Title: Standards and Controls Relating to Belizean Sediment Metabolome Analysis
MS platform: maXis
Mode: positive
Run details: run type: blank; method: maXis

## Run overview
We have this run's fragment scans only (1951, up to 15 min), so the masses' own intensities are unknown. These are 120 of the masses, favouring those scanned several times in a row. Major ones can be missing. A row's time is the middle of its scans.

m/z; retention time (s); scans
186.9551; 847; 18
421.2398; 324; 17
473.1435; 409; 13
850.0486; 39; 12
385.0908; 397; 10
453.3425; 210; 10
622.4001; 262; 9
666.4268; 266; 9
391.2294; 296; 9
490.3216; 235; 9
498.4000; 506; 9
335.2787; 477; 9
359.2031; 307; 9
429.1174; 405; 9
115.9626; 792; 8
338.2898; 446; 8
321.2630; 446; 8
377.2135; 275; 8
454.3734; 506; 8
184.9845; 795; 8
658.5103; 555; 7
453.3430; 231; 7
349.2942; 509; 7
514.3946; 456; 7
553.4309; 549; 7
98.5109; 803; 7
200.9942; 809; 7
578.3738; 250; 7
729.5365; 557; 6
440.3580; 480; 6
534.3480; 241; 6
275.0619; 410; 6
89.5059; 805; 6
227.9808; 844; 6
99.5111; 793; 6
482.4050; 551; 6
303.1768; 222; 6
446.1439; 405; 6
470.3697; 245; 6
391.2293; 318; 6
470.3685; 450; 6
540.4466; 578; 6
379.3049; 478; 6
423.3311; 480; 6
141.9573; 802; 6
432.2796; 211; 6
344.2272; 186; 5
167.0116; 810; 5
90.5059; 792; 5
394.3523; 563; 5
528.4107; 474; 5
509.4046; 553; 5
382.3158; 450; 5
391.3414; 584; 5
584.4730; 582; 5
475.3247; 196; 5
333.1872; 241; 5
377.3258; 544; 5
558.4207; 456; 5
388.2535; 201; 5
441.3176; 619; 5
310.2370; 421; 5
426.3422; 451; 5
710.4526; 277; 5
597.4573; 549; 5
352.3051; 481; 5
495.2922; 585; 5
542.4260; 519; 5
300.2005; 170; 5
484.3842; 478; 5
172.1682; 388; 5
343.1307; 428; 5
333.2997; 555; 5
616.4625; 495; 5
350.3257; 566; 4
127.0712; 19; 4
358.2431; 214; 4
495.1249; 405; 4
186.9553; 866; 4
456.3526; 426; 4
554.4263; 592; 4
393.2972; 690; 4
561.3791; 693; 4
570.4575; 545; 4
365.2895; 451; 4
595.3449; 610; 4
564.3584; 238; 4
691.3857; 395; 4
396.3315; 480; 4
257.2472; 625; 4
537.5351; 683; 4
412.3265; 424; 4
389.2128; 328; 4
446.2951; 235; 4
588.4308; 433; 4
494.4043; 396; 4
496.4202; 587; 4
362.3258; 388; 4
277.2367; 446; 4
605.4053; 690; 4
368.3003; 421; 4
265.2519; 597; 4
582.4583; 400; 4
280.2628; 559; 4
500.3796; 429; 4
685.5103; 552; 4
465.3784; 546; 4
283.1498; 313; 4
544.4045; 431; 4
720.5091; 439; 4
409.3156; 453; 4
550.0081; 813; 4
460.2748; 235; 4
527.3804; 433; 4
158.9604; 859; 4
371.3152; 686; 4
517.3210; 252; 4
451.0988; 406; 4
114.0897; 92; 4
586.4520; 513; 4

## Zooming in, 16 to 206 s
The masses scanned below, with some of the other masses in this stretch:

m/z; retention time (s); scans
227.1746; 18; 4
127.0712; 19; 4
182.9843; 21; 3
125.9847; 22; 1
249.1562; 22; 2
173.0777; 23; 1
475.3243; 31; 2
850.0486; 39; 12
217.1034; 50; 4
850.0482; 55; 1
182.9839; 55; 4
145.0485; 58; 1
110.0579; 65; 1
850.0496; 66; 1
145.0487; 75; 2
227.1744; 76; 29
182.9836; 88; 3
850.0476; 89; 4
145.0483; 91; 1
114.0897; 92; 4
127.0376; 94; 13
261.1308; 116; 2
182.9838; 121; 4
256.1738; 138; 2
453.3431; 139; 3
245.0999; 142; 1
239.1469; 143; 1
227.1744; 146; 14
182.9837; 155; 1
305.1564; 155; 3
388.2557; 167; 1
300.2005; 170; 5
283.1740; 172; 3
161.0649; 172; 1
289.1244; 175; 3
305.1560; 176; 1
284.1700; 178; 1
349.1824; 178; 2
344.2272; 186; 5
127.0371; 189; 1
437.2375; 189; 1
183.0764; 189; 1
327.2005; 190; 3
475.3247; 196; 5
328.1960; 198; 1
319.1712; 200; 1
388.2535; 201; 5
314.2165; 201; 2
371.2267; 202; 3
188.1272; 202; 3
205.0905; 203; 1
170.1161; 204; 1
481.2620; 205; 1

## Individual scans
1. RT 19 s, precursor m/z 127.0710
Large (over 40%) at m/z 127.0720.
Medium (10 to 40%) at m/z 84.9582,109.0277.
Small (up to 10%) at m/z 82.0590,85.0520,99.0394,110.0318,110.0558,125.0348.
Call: Precursor loses C2H4 to 99.0394.

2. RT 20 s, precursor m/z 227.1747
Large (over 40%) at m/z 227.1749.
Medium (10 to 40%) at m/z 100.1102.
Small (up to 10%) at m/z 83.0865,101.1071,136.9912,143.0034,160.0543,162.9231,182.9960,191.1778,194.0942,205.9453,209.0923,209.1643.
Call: Best ion formula, uncertain: C12H23N2O2+.

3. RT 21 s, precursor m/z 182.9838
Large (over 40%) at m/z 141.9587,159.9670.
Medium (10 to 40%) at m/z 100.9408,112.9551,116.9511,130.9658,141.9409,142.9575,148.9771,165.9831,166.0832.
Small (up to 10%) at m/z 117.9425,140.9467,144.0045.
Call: Likely inorganic or metal-containing ion. Confidence 0.80.

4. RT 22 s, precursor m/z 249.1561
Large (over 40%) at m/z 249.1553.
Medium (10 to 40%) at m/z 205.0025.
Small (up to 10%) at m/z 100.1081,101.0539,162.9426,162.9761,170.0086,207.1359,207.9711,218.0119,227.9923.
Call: Best ion formula, uncertain: C12H22N2NaO2+. Another ion of the same compound would help confirm this.

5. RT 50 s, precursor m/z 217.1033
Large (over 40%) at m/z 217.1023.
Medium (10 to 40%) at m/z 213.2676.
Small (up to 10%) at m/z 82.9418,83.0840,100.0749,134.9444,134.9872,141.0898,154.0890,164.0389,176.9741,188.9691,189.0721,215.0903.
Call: Precursor loses C2H4 to 189.0721. By mass alone: 100.0749 C5H10NO+.

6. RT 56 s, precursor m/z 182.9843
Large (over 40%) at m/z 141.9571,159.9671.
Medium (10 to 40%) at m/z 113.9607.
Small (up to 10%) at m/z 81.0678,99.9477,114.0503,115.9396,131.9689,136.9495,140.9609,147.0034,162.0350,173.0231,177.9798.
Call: Likely inorganic or metal-containing ion. Confidence 0.80.

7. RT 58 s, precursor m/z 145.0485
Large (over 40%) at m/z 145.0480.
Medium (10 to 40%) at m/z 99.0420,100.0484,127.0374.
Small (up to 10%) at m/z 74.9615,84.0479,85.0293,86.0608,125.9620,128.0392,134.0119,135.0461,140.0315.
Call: Precursor loses H2O to 127.0374, CH2O2 to 99.0420.

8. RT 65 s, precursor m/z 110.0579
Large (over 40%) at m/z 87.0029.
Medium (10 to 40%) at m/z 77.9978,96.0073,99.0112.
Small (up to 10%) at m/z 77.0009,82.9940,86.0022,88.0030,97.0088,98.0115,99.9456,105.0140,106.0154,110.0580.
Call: Best ion formula, uncertain: C6H8NO+. Much of the strong signal is not assigned to this ion.

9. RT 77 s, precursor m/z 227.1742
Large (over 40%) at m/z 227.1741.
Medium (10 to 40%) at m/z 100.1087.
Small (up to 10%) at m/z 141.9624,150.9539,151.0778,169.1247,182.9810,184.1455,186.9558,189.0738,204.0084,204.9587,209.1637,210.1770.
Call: Ion formula C12H23N2O2+; adduct and structure open. This scan alone may not settle the call.

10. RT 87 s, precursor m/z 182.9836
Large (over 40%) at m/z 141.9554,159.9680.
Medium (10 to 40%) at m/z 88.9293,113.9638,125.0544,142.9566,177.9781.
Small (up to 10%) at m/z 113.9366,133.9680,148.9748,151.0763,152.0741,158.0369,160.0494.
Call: Likely inorganic or metal-containing ion. Confidence 0.80.

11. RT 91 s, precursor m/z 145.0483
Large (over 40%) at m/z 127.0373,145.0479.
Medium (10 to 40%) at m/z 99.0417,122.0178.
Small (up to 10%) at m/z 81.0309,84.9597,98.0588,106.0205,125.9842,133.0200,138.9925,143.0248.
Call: Precursor loses H2O to 127.0373, CH2O2 to 99.0417, CH2O2 + H2O to 81.0309.

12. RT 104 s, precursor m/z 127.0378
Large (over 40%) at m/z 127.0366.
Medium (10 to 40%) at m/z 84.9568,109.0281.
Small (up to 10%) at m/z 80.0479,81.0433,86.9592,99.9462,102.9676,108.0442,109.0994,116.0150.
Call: Likely inorganic or metal-containing ion. This scan alone may not settle the call. Confidence 0.78.

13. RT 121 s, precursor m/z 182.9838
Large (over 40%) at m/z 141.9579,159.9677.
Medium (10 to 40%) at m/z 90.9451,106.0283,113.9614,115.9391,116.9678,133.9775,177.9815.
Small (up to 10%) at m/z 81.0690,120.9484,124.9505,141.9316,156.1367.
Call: Likely inorganic or metal-containing ion. Confidence 0.80.

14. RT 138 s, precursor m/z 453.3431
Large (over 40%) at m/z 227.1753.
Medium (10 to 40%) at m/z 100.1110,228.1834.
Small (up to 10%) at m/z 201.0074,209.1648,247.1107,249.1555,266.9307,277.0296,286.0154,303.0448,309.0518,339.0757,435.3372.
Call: Best ion formula, uncertain: C24H45N4O4+. This scan alone may not settle the call.

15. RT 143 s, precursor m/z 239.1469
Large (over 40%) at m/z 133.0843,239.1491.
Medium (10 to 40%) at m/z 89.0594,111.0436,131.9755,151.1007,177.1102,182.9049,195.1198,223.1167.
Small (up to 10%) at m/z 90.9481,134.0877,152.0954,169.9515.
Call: By mass alone: 89.0594 C4H9O2+.

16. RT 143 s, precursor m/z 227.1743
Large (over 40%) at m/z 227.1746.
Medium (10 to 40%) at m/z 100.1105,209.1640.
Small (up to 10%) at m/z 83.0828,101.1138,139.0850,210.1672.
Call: Likely formula C12H22N2O2 ([M+H]+, ion C12H23N2O2+). This scan alone may not settle the call. Confidence 0.73.
Peak assignments:
  m/z 227.1746 precursor
  m/z 209.1640 C12H21N2O+ loss of H2O
  m/z 100.1105 C6H14N+

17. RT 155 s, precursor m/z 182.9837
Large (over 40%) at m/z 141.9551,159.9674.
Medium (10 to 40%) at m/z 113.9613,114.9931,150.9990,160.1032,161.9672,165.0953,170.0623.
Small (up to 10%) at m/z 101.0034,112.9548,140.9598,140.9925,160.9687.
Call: Likely inorganic or metal-containing ion. Confidence 0.80.

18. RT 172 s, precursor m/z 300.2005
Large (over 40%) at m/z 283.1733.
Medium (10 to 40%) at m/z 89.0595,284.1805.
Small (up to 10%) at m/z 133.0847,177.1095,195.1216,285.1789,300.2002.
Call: Best ion formula, uncertain: C12H30NO7+. Another ion of the same compound would help confirm this. Confidence 0.61.
Peak assignments:
  m/z 300.2002 precursor
  m/z 283.1733 C12H27O7+ loss of NH3
  m/z 133.0847 C6H13O3+
  m/z 89.0595 C4H9O2+

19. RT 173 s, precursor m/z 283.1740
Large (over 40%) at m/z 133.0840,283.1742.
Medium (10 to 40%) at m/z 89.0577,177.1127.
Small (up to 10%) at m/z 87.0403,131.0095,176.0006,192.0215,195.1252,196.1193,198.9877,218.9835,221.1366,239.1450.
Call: Best ion formula, uncertain: C12H27O7+. This scan alone may not settle the call.

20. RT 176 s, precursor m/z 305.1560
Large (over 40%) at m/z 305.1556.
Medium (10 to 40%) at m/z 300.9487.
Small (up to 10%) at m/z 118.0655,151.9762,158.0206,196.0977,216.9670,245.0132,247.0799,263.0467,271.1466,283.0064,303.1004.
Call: Best ion formula, uncertain: C12H26NaO7+. Another ion of the same compound would help confirm this.

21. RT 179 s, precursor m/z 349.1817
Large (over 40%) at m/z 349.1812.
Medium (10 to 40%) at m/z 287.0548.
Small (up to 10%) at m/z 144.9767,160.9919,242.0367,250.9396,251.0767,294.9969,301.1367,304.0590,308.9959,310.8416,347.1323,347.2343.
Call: Best ion formula, uncertain: C14H30NaO8+. Another ion of the same compound would help confirm this.

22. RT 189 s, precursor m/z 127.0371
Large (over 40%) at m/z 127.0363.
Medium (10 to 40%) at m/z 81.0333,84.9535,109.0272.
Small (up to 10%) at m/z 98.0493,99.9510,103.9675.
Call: Precursor loses H2O to 109.0272. By mass alone: 81.0333 C5H5O+.

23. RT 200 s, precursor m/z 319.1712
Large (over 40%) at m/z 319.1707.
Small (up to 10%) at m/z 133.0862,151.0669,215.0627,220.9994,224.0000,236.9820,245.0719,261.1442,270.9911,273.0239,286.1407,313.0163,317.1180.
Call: Best ion formula, uncertain: C13H28NaO7+. Another ion of the same compound would help confirm this.

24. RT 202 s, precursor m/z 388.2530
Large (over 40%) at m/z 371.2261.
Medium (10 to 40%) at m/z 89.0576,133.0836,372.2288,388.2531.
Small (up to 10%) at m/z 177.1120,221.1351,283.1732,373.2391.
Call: Likely Octaethylene glycol, OCCOCCOCCOCCOCCOCCOCCOCCO (C16H34O9, [M+NH4]+). This scan alone may not settle the call. Confidence 0.85.
Peak assignments:
  m/z 388.2531 precursor
  m/z 371.2261 C16H35O9+ loss of NH3
Structure candidates for C16H34O9 [M+NH4]+, most likely first:
  85% Octaethylene glycol, OCCOCCOCCOCCOCCOCCOCCOCCO
  15% other

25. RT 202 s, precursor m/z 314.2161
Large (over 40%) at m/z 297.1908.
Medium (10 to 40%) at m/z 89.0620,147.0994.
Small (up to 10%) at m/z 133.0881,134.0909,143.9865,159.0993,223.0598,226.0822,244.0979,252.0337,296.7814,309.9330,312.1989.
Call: Best ion formula, uncertain: C13H32NO7+. Another ion of the same compound would help confirm this.

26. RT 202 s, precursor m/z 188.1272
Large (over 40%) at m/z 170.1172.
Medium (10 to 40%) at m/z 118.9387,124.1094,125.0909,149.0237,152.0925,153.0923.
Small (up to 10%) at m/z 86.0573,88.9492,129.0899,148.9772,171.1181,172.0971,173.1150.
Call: Best ion formula, uncertain: C9H18NO3+. Confidence 0.70.
Peak assignments:
  m/z 170.1172 C9H16NO2+ loss of H2O
  m/z 129.0899 C7H13O2+ loss of C2H5NO

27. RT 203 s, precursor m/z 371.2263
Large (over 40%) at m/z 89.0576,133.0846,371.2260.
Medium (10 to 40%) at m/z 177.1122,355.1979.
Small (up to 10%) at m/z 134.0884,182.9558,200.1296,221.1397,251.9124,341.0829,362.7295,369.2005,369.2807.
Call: Elutes with scan 24, and the two masses fit one molecule, C16H34O9, as [M+NH4]+ there and [M+H]+ here. So this ion is probably C16H35O9+.

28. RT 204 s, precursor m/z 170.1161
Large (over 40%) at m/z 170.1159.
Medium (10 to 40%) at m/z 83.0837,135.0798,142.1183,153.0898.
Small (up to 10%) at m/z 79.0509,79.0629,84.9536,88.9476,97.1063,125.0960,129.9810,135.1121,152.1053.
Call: Precursor loses NH3 to 153.0898, H2O to 152.1053.

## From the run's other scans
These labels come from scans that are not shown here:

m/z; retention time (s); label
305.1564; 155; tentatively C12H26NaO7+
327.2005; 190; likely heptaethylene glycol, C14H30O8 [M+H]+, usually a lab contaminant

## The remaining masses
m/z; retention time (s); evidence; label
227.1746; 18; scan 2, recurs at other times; tentatively C12H23N2O2+ (perhaps background, or a peak's tail)
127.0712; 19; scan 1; unknown
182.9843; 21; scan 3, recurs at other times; probably an inorganic or metal-containing ion (perhaps background, or a peak's tail)
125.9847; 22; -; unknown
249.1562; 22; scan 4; tentatively C12H22N2NaO2+
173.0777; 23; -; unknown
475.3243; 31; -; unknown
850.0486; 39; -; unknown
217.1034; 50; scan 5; unknown
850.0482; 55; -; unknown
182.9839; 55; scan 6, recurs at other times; probably an inorganic or metal-containing ion (perhaps background, or a peak's tail)
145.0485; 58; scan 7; unknown
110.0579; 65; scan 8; tentatively C6H8NO+ (the spectrum may be mixed)
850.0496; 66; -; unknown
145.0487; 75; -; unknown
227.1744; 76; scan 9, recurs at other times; probably C12H23N2O2+ (perhaps background, or a peak's tail)
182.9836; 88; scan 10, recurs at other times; probably an inorganic or metal-containing ion (perhaps background, or a peak's tail)
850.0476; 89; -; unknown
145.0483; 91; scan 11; unknown
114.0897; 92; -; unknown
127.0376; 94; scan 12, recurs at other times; probably an inorganic or metal-containing ion (perhaps background, or a peak's tail)
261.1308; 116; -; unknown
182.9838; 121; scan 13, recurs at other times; probably an inorganic or metal-containing ion (perhaps background, or a peak's tail)
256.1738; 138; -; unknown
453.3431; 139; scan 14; tentatively C24H45N4O4+
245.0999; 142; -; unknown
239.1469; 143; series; likely an ethoxylated polymer, one of a series with steps of C2H4O
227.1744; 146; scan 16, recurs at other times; probably C12H22N2O2 [M+H]+ (perhaps background, or a peak's tail)
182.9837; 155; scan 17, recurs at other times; probably an inorganic or metal-containing ion (perhaps background, or a peak's tail)
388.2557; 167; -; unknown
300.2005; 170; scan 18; tentatively C12H30NO7+
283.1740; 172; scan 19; tentatively C12H27O7+, in a PEG-type series, so probably a contaminant
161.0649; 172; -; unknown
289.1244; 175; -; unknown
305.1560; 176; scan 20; tentatively C12H26NaO7+
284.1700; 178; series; likely an ethoxylated polymer, one of a series with steps of C2H4O
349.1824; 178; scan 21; tentatively C14H30NaO8+
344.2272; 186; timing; probably [M+NH4]+ of the molecule that gives 327.2005 (likely heptaethylene glycol), usually a lab contaminant
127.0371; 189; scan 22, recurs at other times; unknown (perhaps background, or a peak's tail)
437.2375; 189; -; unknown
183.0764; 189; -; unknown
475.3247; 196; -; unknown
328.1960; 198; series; likely an ethoxylated polymer, one of a series with steps of C2H4O
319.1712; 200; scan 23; tentatively C13H28NaO7+
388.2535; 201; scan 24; likely Octaethylene glycol, C16H34O9 [M+NH4]+, usually a lab contaminant
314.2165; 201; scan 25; tentatively C13H32NO7+, in a PEG-type series, so probably a contaminant
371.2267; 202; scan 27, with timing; probably [M+H]+ of the molecule that gives 388.2535 (likely Octaethylene glycol), usually a lab contaminant
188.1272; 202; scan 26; tentatively C9H18NO3+
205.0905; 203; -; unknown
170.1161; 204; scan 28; unknown
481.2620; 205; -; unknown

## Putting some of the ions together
- At 190 s, 2 masses probably come from one molecule, likely heptaethylene glycol (C14H30O8), usually a lab contaminant: 327.2005 [M+H]+ and 344.2272 [M+NH4]+.
- At 201 s, 2 masses probably come from one molecule, likely Octaethylene glycol (C16H34O9), usually a lab contaminant: 388.2535 [M+NH4]+ and 371.2267 [M+H]+.